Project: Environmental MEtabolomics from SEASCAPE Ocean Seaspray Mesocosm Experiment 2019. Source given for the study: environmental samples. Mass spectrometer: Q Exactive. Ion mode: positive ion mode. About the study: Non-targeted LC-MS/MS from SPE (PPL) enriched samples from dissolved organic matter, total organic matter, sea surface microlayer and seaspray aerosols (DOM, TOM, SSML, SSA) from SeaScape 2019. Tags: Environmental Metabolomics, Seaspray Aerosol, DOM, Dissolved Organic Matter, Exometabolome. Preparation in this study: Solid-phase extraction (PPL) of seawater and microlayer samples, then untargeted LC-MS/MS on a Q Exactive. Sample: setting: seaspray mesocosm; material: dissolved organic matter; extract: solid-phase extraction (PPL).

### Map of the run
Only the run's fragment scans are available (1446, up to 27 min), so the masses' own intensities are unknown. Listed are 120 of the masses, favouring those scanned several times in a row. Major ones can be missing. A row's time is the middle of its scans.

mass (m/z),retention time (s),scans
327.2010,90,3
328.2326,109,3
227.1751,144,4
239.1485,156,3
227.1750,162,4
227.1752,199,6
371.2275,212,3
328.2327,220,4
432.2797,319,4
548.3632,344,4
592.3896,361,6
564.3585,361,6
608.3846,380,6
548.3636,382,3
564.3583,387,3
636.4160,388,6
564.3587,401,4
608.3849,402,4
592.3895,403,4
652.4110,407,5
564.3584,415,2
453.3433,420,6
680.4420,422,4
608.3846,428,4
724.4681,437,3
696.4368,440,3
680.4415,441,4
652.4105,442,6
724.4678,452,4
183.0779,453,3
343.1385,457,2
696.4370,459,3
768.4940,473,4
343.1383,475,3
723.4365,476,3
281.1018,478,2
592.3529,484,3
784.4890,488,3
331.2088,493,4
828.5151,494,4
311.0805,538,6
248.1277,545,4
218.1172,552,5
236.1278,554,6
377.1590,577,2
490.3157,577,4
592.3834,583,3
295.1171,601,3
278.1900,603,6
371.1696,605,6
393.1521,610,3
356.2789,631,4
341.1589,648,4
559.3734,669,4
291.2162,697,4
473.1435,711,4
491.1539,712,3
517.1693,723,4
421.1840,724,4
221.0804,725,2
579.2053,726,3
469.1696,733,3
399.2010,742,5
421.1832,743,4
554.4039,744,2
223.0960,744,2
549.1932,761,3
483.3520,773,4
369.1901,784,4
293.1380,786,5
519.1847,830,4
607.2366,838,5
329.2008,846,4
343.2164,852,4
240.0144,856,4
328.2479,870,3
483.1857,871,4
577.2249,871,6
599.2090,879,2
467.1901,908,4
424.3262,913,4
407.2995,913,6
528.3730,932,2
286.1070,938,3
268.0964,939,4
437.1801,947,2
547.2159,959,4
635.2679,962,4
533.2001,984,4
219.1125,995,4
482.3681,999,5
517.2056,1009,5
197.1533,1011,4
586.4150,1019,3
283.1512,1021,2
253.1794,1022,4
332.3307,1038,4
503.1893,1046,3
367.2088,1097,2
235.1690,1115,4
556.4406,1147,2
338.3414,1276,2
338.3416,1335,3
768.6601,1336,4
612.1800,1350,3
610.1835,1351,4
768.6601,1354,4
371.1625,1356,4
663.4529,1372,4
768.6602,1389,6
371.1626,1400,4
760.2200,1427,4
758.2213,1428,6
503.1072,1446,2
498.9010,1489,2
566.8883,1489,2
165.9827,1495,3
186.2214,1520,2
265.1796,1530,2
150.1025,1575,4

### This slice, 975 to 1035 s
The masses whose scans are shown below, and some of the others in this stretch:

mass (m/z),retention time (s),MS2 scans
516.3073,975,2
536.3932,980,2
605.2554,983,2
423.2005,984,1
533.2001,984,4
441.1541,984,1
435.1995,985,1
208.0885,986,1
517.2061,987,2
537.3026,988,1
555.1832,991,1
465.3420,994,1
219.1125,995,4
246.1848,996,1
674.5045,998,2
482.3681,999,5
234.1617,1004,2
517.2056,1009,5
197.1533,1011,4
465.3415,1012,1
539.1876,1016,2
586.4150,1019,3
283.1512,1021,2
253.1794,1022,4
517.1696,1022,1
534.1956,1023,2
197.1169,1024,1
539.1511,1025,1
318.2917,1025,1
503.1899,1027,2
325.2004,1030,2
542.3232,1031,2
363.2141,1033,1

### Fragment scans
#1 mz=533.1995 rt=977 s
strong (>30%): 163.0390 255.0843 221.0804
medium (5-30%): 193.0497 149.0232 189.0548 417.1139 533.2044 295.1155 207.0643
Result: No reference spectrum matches. No formula scored well.

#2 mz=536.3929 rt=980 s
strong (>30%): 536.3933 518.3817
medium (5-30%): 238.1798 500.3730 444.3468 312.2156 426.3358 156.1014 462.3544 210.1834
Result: Best ion formula, uncertain: C31H54NO6+.
Assigned peaks:
  156.1014: C8H14NO2+
  238.1798: C14H24NO2+
  312.2156: C17H30NO4+
  426.3358: C28H44NO2+
  444.3468: C28H46NO3+
  500.3730: C31H50NO4+
  518.3817: C31H52NO5+
  536.3933: precursor

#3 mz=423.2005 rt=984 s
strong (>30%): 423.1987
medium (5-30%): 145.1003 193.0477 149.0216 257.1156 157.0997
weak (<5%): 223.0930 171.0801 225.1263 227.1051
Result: Best ion formula, uncertain: C22H31O8+.

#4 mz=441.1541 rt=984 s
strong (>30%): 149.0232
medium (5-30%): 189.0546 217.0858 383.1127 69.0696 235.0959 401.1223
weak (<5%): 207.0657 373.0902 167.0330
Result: Tentatively pharacine, O=C1OCCCCOC(=O)c2ccc(cc2)C(=O)OCCCCOC(=O)c2ccc1cc2 or a related isomer (C24H24O8, [M+H]+). Likely class: Benzene and substituted derivatives.
Assigned peaks:
  69.0696: C5H9+
  149.0232: C8H5O3+
  189.0546: C11H9O3+
  217.0858: C13H13O3+
  235.0959: C13H15O4+
  383.1127: C21H19O7+
  401.1223: C21H21O8+

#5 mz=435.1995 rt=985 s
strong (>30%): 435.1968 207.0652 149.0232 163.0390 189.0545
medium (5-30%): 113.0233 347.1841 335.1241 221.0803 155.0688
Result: Ion C21H32NaO8+, likely [M+Na]+ of C21H32O8; structure open. Likely class: Benzene and substituted derivatives. A better scan would help confirm this.
Assigned peaks:
  113.0233: C5H5O3+
  149.0232: C8H5O3+
  163.0390: C9H7O3+
  189.0545: C11H9O3+
  207.0652: C11H11O4+
  221.0803: C12H13O4+
  347.1841: C20H27O5+
  435.1968: precursor

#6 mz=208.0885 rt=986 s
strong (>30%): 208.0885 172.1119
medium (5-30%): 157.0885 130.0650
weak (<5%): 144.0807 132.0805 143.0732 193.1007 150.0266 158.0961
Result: Ion C12H15ClN+, likely [M+H]+ of C12H14ClN; structure open.
Assigned peaks:
  130.0650: C9H8N+
  132.0805: C9H10N+
  144.0807: C10H10N+
  172.1119: C12H14N+
  208.0885: precursor

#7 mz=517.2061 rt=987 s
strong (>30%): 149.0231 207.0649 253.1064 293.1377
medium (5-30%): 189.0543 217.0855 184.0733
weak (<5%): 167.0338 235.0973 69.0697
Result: Composition C27H33O10+; not identified further.
Assigned peaks:
  149.0231: C8H5O3+
  189.0543: C11H9O3+
  207.0649: C11H11O4+
  217.0855: C13H13O3+
  253.1064: C13H17O5+
  293.1377: C16H21O5+

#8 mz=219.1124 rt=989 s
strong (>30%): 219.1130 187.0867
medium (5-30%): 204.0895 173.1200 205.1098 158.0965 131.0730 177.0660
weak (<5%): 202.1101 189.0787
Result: Ion C12H15N2O2+, likely [M+H]+ of C12H14N2O2; structure open.
Assigned peaks:
  158.0965: C11H12N+
  177.0660: C9H9N2O2+
  187.0867: C11H11N2O+
  204.0895: C11H12N2O2+•
  219.1130: precursor
Candidates for C12H14N2O2 [M+H]+, with the chance of each:
  2,2,4-trimethyl-6-nitro-1H-quinoline, CC1=CC(C)(C)Nc2ccc([N+](=O)[O-])cc21 0.31
  2,2,4-trimethyl-7-nitro-1H-quinoline, CC1=CC(C)(C)Nc2cc([N+](=O)[O-])ccc21 0.21
  1,3,3-trimethyl-2-methylidene-5-nitroindole, C=C1N(C)c2ccc([N+](=O)[O-])cc2C1(C)C 0.06
  something else 0.42

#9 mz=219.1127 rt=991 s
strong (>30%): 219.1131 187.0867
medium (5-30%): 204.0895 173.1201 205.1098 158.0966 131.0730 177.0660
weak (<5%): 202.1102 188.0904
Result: Ion C12H15N2O2+, likely [M+H]+ of C12H14N2O2; structure open.
Assigned peaks:
  158.0966: C11H12N+
  177.0660: C9H9N2O2+
  187.0867: C11H11N2O+
  204.0895: C11H12N2O2+•
  219.1131: precursor
Candidates for C12H14N2O2 [M+H]+, with the chance of each:
  2,2,4-trimethyl-6-nitro-1H-quinoline, CC1=CC(C)(C)Nc2ccc([N+](=O)[O-])cc21 0.31
  2,2,4-trimethyl-7-nitro-1H-quinoline, CC1=CC(C)(C)Nc2cc([N+](=O)[O-])ccc21 0.21
  1,3,3-trimethyl-2-methylidene-5-nitroindole, C=C1N(C)c2ccc([N+](=O)[O-])cc2C1(C)C 0.06
  something else 0.42

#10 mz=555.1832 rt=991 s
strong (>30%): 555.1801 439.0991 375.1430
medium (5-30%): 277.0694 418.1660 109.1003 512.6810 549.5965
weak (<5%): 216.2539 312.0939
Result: Best ion formula, uncertain: C27H32NaO11+.
Assigned peaks:
  109.1003: C8H13+
  277.0694: C14H13O6+
  375.1430: C20H23O7+
  439.0991: C21H20NaO9+
  555.1801: precursor

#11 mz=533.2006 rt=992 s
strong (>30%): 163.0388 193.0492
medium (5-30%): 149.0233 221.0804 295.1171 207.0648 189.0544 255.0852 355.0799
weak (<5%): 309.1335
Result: The ion is best explained as C27H33O11+.
Assigned peaks:
  149.0233: C8H5O3+
  163.0388: C9H7O3+
  189.0544: C11H9O3+
  193.0492: C10H9O4+
  207.0648: C11H11O4+
  221.0804: C12H13O4+
  255.0852: C12H15O6+
  295.1171: C15H19O6+
  309.1335: C16H21O6+
  355.0799: C19H15O7+

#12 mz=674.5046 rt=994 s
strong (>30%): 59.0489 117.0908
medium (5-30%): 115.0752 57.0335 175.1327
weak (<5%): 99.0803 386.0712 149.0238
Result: Best structure, with high confidence: PPG (11), CC(O)COC(C)COC(C)COC(C)COC(C)COC(C)COC(C)COC(C)COC(C)COC(C)COC(C)CO (C33H68O12, [M+NH4]+). Likely class: Organooxygen compounds.
Assigned peaks:
  57.0335: C3H5O+
  59.0489: C3H7O+
  99.0803: C6H11O+
  115.0752: C6H11O2+
  117.0908: C6H13O2+
  149.0238: C8H5O3+
  175.1327: C9H19O3+
Candidates for C33H68O12 [M+NH4]+, with the chance of each:
  PPG (11), CC(O)COC(C)COC(C)COC(C)COC(C)COC(C)COC(C)COC(C)COC(C)COC(C)COC(C)CO 0.94
  something else 0.06

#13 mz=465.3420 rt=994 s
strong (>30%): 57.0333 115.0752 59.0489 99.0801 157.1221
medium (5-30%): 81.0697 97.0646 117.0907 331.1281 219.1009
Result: Ion C24H49O8+, likely [M+H]+ of C24H48O8; structure open. Likely class: Organooxygen compounds.
Assigned peaks:
  57.0333: C3H5O+
  59.0489: C3H7O+
  81.0697: C6H9+
  97.0646: C6H9O+
  99.0801: C6H11O+
  115.0752: C6H11O2+
  117.0907: C6H13O2+
  157.1221: C9H17O2+
  219.1009: C13H15O3+
Candidates, with the chance of each:
  C=CCOCC(C)OCC(C)OCC(C)OCC(C)OCC(C)OCC(C)OCC(C)O as [M+H]+ (in silico) 0.16
  PPG (8), CC(O)COC(C)COC(C)COC(C)COC(C)COC(C)COC(C)COC(C)CO as [M+H-H2O]+ 0.10
  something else 0.74

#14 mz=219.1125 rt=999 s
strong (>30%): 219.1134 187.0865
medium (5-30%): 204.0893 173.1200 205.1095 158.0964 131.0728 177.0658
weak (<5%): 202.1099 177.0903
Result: Ion C12H15N2O2+, likely [M+H]+ of C12H14N2O2; structure open.
Assigned peaks:
  158.0964: C11H12N+
  177.0658: C9H9N2O2+
  187.0865: C11H11N2O+
  204.0893: C11H12N2O2+•
  219.1134: precursor
Candidates for C12H14N2O2 [M+H]+, with the chance of each:
  2,2,4-trimethyl-6-nitro-1H-quinoline, CC1=CC(C)(C)Nc2ccc([N+](=O)[O-])cc21 0.31
  2,2,4-trimethyl-7-nitro-1H-quinoline, CC1=CC(C)(C)Nc2cc([N+](=O)[O-])ccc21 0.21
  1,3,3-trimethyl-2-methylidene-5-nitroindole, C=C1N(C)c2ccc([N+](=O)[O-])cc2C1(C)C 0.06
  something else 0.42

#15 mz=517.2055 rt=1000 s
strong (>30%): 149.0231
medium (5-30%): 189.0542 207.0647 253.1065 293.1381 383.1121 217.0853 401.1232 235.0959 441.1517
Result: Ion C27H33O10+, likely [M+H]+ of C27H32O10; structure open.
Assigned peaks:
  149.0231: C8H5O3+
  189.0542: C11H9O3+
  207.0647: C11H11O4+
  217.0853: C13H13O3+
  235.0959: C13H15O4+
  253.1065: C13H17O5+
  293.1381: C16H21O5+
  383.1121: C21H19O7+
  401.1232: C21H21O8+

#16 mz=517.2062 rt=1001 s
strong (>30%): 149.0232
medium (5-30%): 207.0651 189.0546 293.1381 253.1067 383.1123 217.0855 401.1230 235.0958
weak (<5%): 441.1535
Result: Best ion formula, uncertain: C27H33O10+.
Assigned peaks:
  149.0232: C8H5O3+
  189.0546: C11H9O3+
  207.0651: C11H11O4+
  217.0855: C13H13O3+
  235.0958: C13H15O4+
  253.1067: C13H17O5+
  293.1381: C16H21O5+
  383.1123: C21H19O7+
  401.1230: C21H21O8+
  441.1535: C24H25O8+

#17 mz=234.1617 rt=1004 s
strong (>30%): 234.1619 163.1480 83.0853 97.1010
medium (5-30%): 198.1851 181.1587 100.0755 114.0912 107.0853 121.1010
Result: Best ion formula, uncertain: C12H25ClNO+.
Assigned peaks:
  83.0853: C6H11+
  97.1010: C7H13+
  100.0755: C5H10NO+
  107.0853: C8H11+
  114.0912: C6H12NO+
  121.1010: C9H13+
  198.1851: C12H24NO+
  234.1619: precursor

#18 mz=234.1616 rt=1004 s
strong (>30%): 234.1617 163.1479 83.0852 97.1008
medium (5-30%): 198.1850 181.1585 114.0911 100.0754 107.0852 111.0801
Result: Best ion formula, uncertain: C12H25ClNO+.
Assigned peaks:
  83.0852: C6H11+
  97.1008: C7H13+
  100.0754: C5H10NO+
  107.0852: C8H11+
  111.0801: C7H11O+
  114.0911: C6H12NO+
  198.1850: C12H24NO+
  234.1617: precursor

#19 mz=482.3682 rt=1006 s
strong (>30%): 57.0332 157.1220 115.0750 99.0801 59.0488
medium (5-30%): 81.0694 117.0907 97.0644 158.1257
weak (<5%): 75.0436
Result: Comes out with scan 13, and together they fit one molecule, C24H48O8, as [M+H]+ there and [M+NH4]+ here. The ion is then C24H52NO8+.
Assigned peaks:
  57.0332: C3H5O+
  59.0488: C3H7O+
  75.0436: C3H7O2+
  81.0694: C6H9+
  97.0644: C6H9O+
  99.0801: C6H11O+
  115.0750: C6H11O2+
  117.0907: C6H13O2+
  157.1220: C9H17O2+
Candidates for C24H48O8 [M+NH4]+, with the chance of each:
  C=CCOCC(C)OCC(C)OCC(C)OCC(C)OCC(C)OCC(C)OCC(C)O (in silico) 0.22
  something else 0.78

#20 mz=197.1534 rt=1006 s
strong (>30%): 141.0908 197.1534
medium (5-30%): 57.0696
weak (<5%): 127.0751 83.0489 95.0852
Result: Composition C12H21O2+; not identified further.
Assigned peaks:
  57.0696: C4H9+
  127.0751: C7H11O2+
  141.0908: C8H13O2+
  197.1534: precursor

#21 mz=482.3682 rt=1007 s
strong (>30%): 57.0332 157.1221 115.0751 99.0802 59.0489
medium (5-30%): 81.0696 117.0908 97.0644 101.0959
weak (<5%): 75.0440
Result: This mass peaks at the same time as that of scan 13, and together they fit one molecule, C24H48O8, as [M+H]+ there and [M+NH4]+ here. That would make the ion C24H52NO8+.
Assigned peaks:
  57.0332: C3H5O+
  59.0489: C3H7O+
  75.0440: C3H7O2+
  81.0696: C6H9+
  97.0644: C6H9O+
  99.0802: C6H11O+
  101.0959: C6H13O+
  115.0751: C6H11O2+
  117.0908: C6H13O2+
  157.1221: C9H17O2+
Candidates for C24H48O8 [M+NH4]+, with the chance of each:
  C=CCOCC(C)OCC(C)OCC(C)OCC(C)OCC(C)OCC(C)OCC(C)O (in silico) 0.22
  something else 0.78

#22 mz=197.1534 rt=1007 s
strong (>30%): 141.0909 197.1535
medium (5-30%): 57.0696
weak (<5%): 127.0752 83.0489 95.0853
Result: Composition C12H21O2+; not identified further.
Assigned peaks:
  57.0696: C4H9+
  127.0752: C7H11O2+
  141.0909: C8H13O2+
  197.1535: precursor

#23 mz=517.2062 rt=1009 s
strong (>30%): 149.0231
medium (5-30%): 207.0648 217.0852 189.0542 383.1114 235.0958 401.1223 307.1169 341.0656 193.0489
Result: Ion C27H33O10+, likely [M+H]+ of C27H32O10; structure open.
Assigned peaks:
  149.0231: C8H5O3+
  189.0542: C11H9O3+
  193.0489: C10H9O4+
  207.0648: C11H11O4+
  217.0852: C13H13O3+
  235.0958: C13H15O4+
  307.1169: C16H19O6+
  341.0656: C18H13O7+
  383.1114: C21H19O7+
  401.1223: C21H21O8+

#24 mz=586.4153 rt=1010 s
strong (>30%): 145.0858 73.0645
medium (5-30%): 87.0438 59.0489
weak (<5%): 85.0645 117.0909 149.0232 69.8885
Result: Ion C28H60NO11+, likely [M+NH4]+ of C28H56O11; structure open.
Assigned peaks:
  59.0489: C3H7O+
  73.0645: C4H9O+
  87.0438: C4H7O2+
  145.0858: C7H13O3+

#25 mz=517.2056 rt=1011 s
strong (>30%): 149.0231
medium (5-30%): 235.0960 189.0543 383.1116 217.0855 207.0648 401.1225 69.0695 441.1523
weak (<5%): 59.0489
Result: Ion C27H33O10+, likely [M+H]+ of C27H32O10; structure open.
Assigned peaks:
  69.0695: C5H9+
  149.0231: C8H5O3+
  189.0543: C11H9O3+
  207.0648: C11H11O4+
  217.0855: C13H13O3+
  235.0960: C13H15O4+
  383.1116: C21H19O7+
  401.1225: C21H21O8+
  441.1523: C24H25O8+

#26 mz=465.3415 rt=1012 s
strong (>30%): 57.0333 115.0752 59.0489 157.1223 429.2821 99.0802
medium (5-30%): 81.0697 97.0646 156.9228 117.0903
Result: Ion C24H49O8+, likely [M+H]+ of C24H48O8; structure open.
Assigned peaks:
  57.0333: C3H5O+
  59.0489: C3H7O+
  81.0697: C6H9+
  97.0646: C6H9O+
  99.0802: C6H11O+
  115.0752: C6H11O2+
  117.0903: C6H13O2+
  157.1223: C9H17O2+
Candidates, with the chance of each:
  C=CCOCC(C)OCC(C)OCC(C)OCC(C)OCC(C)OCC(C)OCC(C)O as [M+H]+ (in silico) 0.12
  PPG (8), CC(O)COC(C)COC(C)COC(C)COC(C)COC(C)COC(C)COC(C)CO as [M+H-H2O]+ 0.10
  C=CCOCC(C)OCC(C)OCC(C)O as [2M+H]+ 0.04
  2-[2-(2-prop-2-enoxypropoxy)propoxy]propan-1-ol, C=CCOC(C)COC(C)COC(C)CO as [2M+H]+ 0.04
  something else 0.70

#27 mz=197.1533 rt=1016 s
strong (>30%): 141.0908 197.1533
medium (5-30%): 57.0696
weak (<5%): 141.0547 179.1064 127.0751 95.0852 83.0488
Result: Ion C12H21O2+, likely [M+H]+ of C12H20O2; structure open.
Assigned peaks:
  57.0696: C4H9+
  141.0908: C8H13O2+
  197.1533: precursor

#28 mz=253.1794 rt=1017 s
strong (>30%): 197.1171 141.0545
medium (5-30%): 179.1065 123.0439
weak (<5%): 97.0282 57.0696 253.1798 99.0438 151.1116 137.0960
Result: Composition C15H25O3+; not identified further.
Assigned peaks:
  97.0282: C5H5O2+
  123.0439: C7H7O2+
  141.0545: C7H9O3+
  179.1065: C11H15O2+
  197.1171: C11H17O3+
  253.1798: precursor

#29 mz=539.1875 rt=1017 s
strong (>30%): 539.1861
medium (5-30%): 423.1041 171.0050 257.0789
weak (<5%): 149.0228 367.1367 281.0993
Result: Ion C27H32NaO10+, likely [M+Na]+ of C27H32O10; structure open. Likely class: Benzene and substituted derivatives.
Assigned peaks:
  149.0228: C8H5O3+
  281.0993: C12H18NaO6+
  367.1367: C16H24NaO8+
  423.1041: C21H20NaO8+
  539.1861: precursor

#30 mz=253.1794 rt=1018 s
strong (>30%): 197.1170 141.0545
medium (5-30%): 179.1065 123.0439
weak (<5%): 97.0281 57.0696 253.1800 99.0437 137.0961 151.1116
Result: Ion C15H25O3+, likely [M+H]+ of C15H24O3; structure open.
Assigned peaks:
  97.0281: C5H5O2+
  123.0439: C7H7O2+
  141.0545: C7H9O3+
  179.1065: C11H15O2+
  197.1170: C11H17O3+
  253.1800: precursor
Candidates for C15H24O3 [M+H]+, with the chance of each:
  5,7-ditert-butyl-8-oxabicyclo[3.2.1]octane-3,6-dione, CC(C)(C)C1C(=O)C2(C(C)(C)C)CC(=O)CC1O2 0.09
  CC(C)(C)CC(=O)C=CC=CC(=O)OC(C)(C)C (in silico) 0.04
  something else 0.87

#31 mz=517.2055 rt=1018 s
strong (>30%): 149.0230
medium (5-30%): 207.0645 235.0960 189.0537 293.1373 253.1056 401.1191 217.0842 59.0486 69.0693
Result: Ion C27H33O10+, likely [M+H]+ of C27H32O10; structure open.
Assigned peaks:
  59.0486: C3H7O+
  69.0693: C5H9+
  149.0230: C8H5O3+
  189.0537: C11H9O3+
  207.0645: C11H11O4+
  235.0960: C13H15O4+
  253.1056: C13H17O5+
  293.1373: C16H21O5+

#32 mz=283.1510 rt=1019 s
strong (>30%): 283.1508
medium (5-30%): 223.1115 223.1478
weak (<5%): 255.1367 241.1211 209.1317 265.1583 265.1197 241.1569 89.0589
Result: Best ion formula, uncertain: C13H24NaO5+. This spectrum alone may not be enough to confirm it.

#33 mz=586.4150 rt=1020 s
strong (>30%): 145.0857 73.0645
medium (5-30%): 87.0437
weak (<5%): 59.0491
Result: Ion C28H60NO11+, likely [M+NH4]+ of C28H56O11; structure open.
Assigned peaks:
  73.0645: C4H9O+
  87.0437: C4H7O2+
  145.0857: C7H13O3+

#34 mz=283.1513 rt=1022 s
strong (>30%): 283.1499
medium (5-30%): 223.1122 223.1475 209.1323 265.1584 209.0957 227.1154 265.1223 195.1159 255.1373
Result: Likely calcium adduct ion: CaC13H27N2S+.

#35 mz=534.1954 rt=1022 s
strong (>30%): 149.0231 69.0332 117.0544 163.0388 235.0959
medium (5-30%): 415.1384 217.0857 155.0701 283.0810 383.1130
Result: Ion C26H32NO11+, likely [M+NH4]+ of C26H28O11; structure open.
Assigned peaks:
  69.0332: C4H5O+
  117.0544: C5H9O3+
  149.0231: C8H5O3+
  155.0701: C8H11O3+
  163.0388: C9H7O3+
  217.0857: C13H13O3+
  235.0959: C13H15O4+
  283.0810: C13H15O7+
  415.1384: C22H23O8+

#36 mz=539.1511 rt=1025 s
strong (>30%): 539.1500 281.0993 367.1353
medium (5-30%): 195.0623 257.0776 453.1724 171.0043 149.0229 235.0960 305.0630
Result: Appears at about the same time as scan 35, and the two masses fit one molecule, C26H28O11, as [M+NH4]+ there and [M+Na]+ here. That would make the ion C26H28NaO11+.
Assigned peaks:
  149.0229: C8H5O3+
  195.0623: C8H12NaO4+
  235.0960: C13H15O4+
  257.0776: C13H14NaO4+
  281.0993: C12H18NaO6+
  305.0630: C13H14NaO7+
  539.1500: precursor
Candidates for C26H28O11 [M+Na]+, with the chance of each:
  O=C1OCCOCCOCCOC(=O)c2ccccc2C(=O)OCCOCCOC(=O)c2ccccc21 (in silico) 0.10
  something else 0.90

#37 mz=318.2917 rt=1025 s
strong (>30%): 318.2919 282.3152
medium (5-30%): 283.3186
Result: Ion C19H41ClN+, likely [M+H]+ of C19H40ClN; structure open. Likely class: Organonitrogen compounds.
Assigned peaks:
  282.3152: C19H40N+
  318.2919: precursor

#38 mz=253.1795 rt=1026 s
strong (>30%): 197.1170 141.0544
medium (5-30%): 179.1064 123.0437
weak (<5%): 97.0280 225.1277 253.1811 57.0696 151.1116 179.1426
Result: Ion C15H25O3+, likely [M+H]+ of C15H24O3; structure open.
Assigned peaks:
  97.0280: C5H5O2+
  123.0437: C7H7O2+
  141.0544: C7H9O3+
  179.1064: C11H15O2+
  197.1170: C11H17O3+
  253.1811: precursor
Candidates for C15H24O3 [M+H]+, with the chance of each:
  5,7-ditert-butyl-8-oxabicyclo[3.2.1]octane-3,6-dione, CC(C)(C)C1C(=O)C2(C(C)(C)C)CC(=O)CC1O2 0.09
  CC(C)(C)CC(=O)C=CC=CC(=O)OC(C)(C)C (in silico) 0.04
  something else 0.87

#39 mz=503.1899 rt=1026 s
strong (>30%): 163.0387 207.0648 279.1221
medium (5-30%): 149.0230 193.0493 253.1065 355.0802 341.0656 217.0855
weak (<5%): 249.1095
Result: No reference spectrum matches. Tentative formulas, best first: C26H31O10+ 0.81. Assuming C26H31O10+: assigned ions: 355.0802 C19H15O7+, 341.0656 C18H13O7+, 279.1221 C15H19O5+, 253.1065 C13H17O5+, 217.0855 C13H13O3+, 207.0648 C11H11O4+, 193.0493 C10H9O4+, 163.0387 C9H7O3+, 149.0230 C8H5O3+.

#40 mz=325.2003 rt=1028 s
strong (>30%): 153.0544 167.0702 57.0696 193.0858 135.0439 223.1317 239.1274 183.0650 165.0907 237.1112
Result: Composition C18H29O5+; not identified further.
Assigned peaks:
  57.0696: C4H9+
  135.0439: C8H7O2+
  153.0544: C8H9O3+
  165.0907: C10H13O2+
  167.0702: C9H11O3+
  183.0650: C9H11O4+
  193.0858: C11H13O3+
  223.1317: C13H19O3+
  237.1112: C13H17O4+
  239.1274: C13H19O4+

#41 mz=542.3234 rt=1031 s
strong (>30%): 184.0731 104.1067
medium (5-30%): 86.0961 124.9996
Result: lysophosphatidylcholine; LPC 20:5; C28H48NO7P; [M+H]+.
Assigned peaks:
  86.0961: C5H12N+
  104.1067: C5H14NO+
  124.9996: C2H6O4P+
  184.0731: C5H15NO4P+

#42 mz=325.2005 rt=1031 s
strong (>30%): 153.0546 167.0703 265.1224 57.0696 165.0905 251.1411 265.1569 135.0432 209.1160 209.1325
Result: Ion C18H29O5+, likely [M+H]+ of C18H28O5; structure open.
Assigned peaks:
  57.0696: C4H9+
  135.0432: C8H7O2+
  153.0546: C8H9O3+
  165.0905: C10H13O2+
  167.0703: C9H11O3+
  209.1160: C12H17O3+
  209.1325: C16H17+

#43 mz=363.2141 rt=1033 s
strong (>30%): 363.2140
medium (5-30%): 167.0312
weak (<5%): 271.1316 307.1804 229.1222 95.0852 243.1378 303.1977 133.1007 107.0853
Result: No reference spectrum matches. No formula scored well. Fragments with one fitting formula: 133.1007 C10H13+, 107.0853 C8H11+, 95.0852 C7H11+.

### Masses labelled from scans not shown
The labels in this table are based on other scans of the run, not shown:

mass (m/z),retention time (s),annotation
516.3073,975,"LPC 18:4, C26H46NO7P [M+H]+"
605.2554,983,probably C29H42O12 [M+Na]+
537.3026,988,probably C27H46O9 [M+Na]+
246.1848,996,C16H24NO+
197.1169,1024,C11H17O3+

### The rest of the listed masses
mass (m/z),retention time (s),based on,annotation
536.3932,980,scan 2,tentatively C31H54NO6+
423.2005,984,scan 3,tentatively C22H31O8+
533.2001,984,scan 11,C27H33O11+
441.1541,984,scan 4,"tentatively pharacine or an isomer, C24H24O8 [M+H]+, usually a lab contaminant"
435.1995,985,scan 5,probably C21H32O8 [M+Na]+
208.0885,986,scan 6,probably C12H14ClN [M+H]+
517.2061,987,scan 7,C27H33O10+
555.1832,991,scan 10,tentatively C27H32NaO11+
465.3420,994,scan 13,probably C24H48O8 [M+H]+
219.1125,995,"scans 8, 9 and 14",probably C12H14N2O2 [M+H]+
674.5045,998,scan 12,"PPG (11), C33H68O12 [M+NH4]+, usually a lab contaminant"
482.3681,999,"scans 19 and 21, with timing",probably [M+NH4]+ of the molecule that gives 465.3420 (C24H48O8)
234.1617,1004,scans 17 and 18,tentatively C12H25ClNO+
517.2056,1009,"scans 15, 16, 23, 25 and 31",probably C27H32O10 [M+H]+
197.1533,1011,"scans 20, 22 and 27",probably C12H20O2 [M+H]+
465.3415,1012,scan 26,probably C24H48O8 [M+H]+
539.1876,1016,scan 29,probably C27H32O10 [M+Na]+
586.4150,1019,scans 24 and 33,probably C28H56O11 [M+NH4]+
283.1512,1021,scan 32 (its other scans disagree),tentatively C13H24NaO5+
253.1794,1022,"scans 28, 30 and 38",probably C15H24O3 [M+H]+
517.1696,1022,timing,probably [M+H]+ of the molecule that gives 534.1956 (C26H28O11)
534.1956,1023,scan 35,probably C26H28O11 [M+NH4]+
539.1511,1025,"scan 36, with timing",probably [M+Na]+ of the molecule that gives 534.1956 (C26H28O11)
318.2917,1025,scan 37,probably C19H40ClN [M+H]+
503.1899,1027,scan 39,not assigned
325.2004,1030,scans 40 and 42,probably C18H28O5 [M+H]+
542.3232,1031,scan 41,"LPC 20:5, C28H48NO7P [M+H]+"
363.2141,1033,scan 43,not assigned

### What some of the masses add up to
- At 994 s, 2 masses probably come from one molecule, C24H48O8: 465.3420 [M+H]+ and 482.3681 [M+NH4]+.
- At 1023 s, 3 masses probably come from one molecule, C26H28O11: 534.1956 [M+NH4]+, 517.1696 [M+H]+ and 539.1511 [M+Na]+.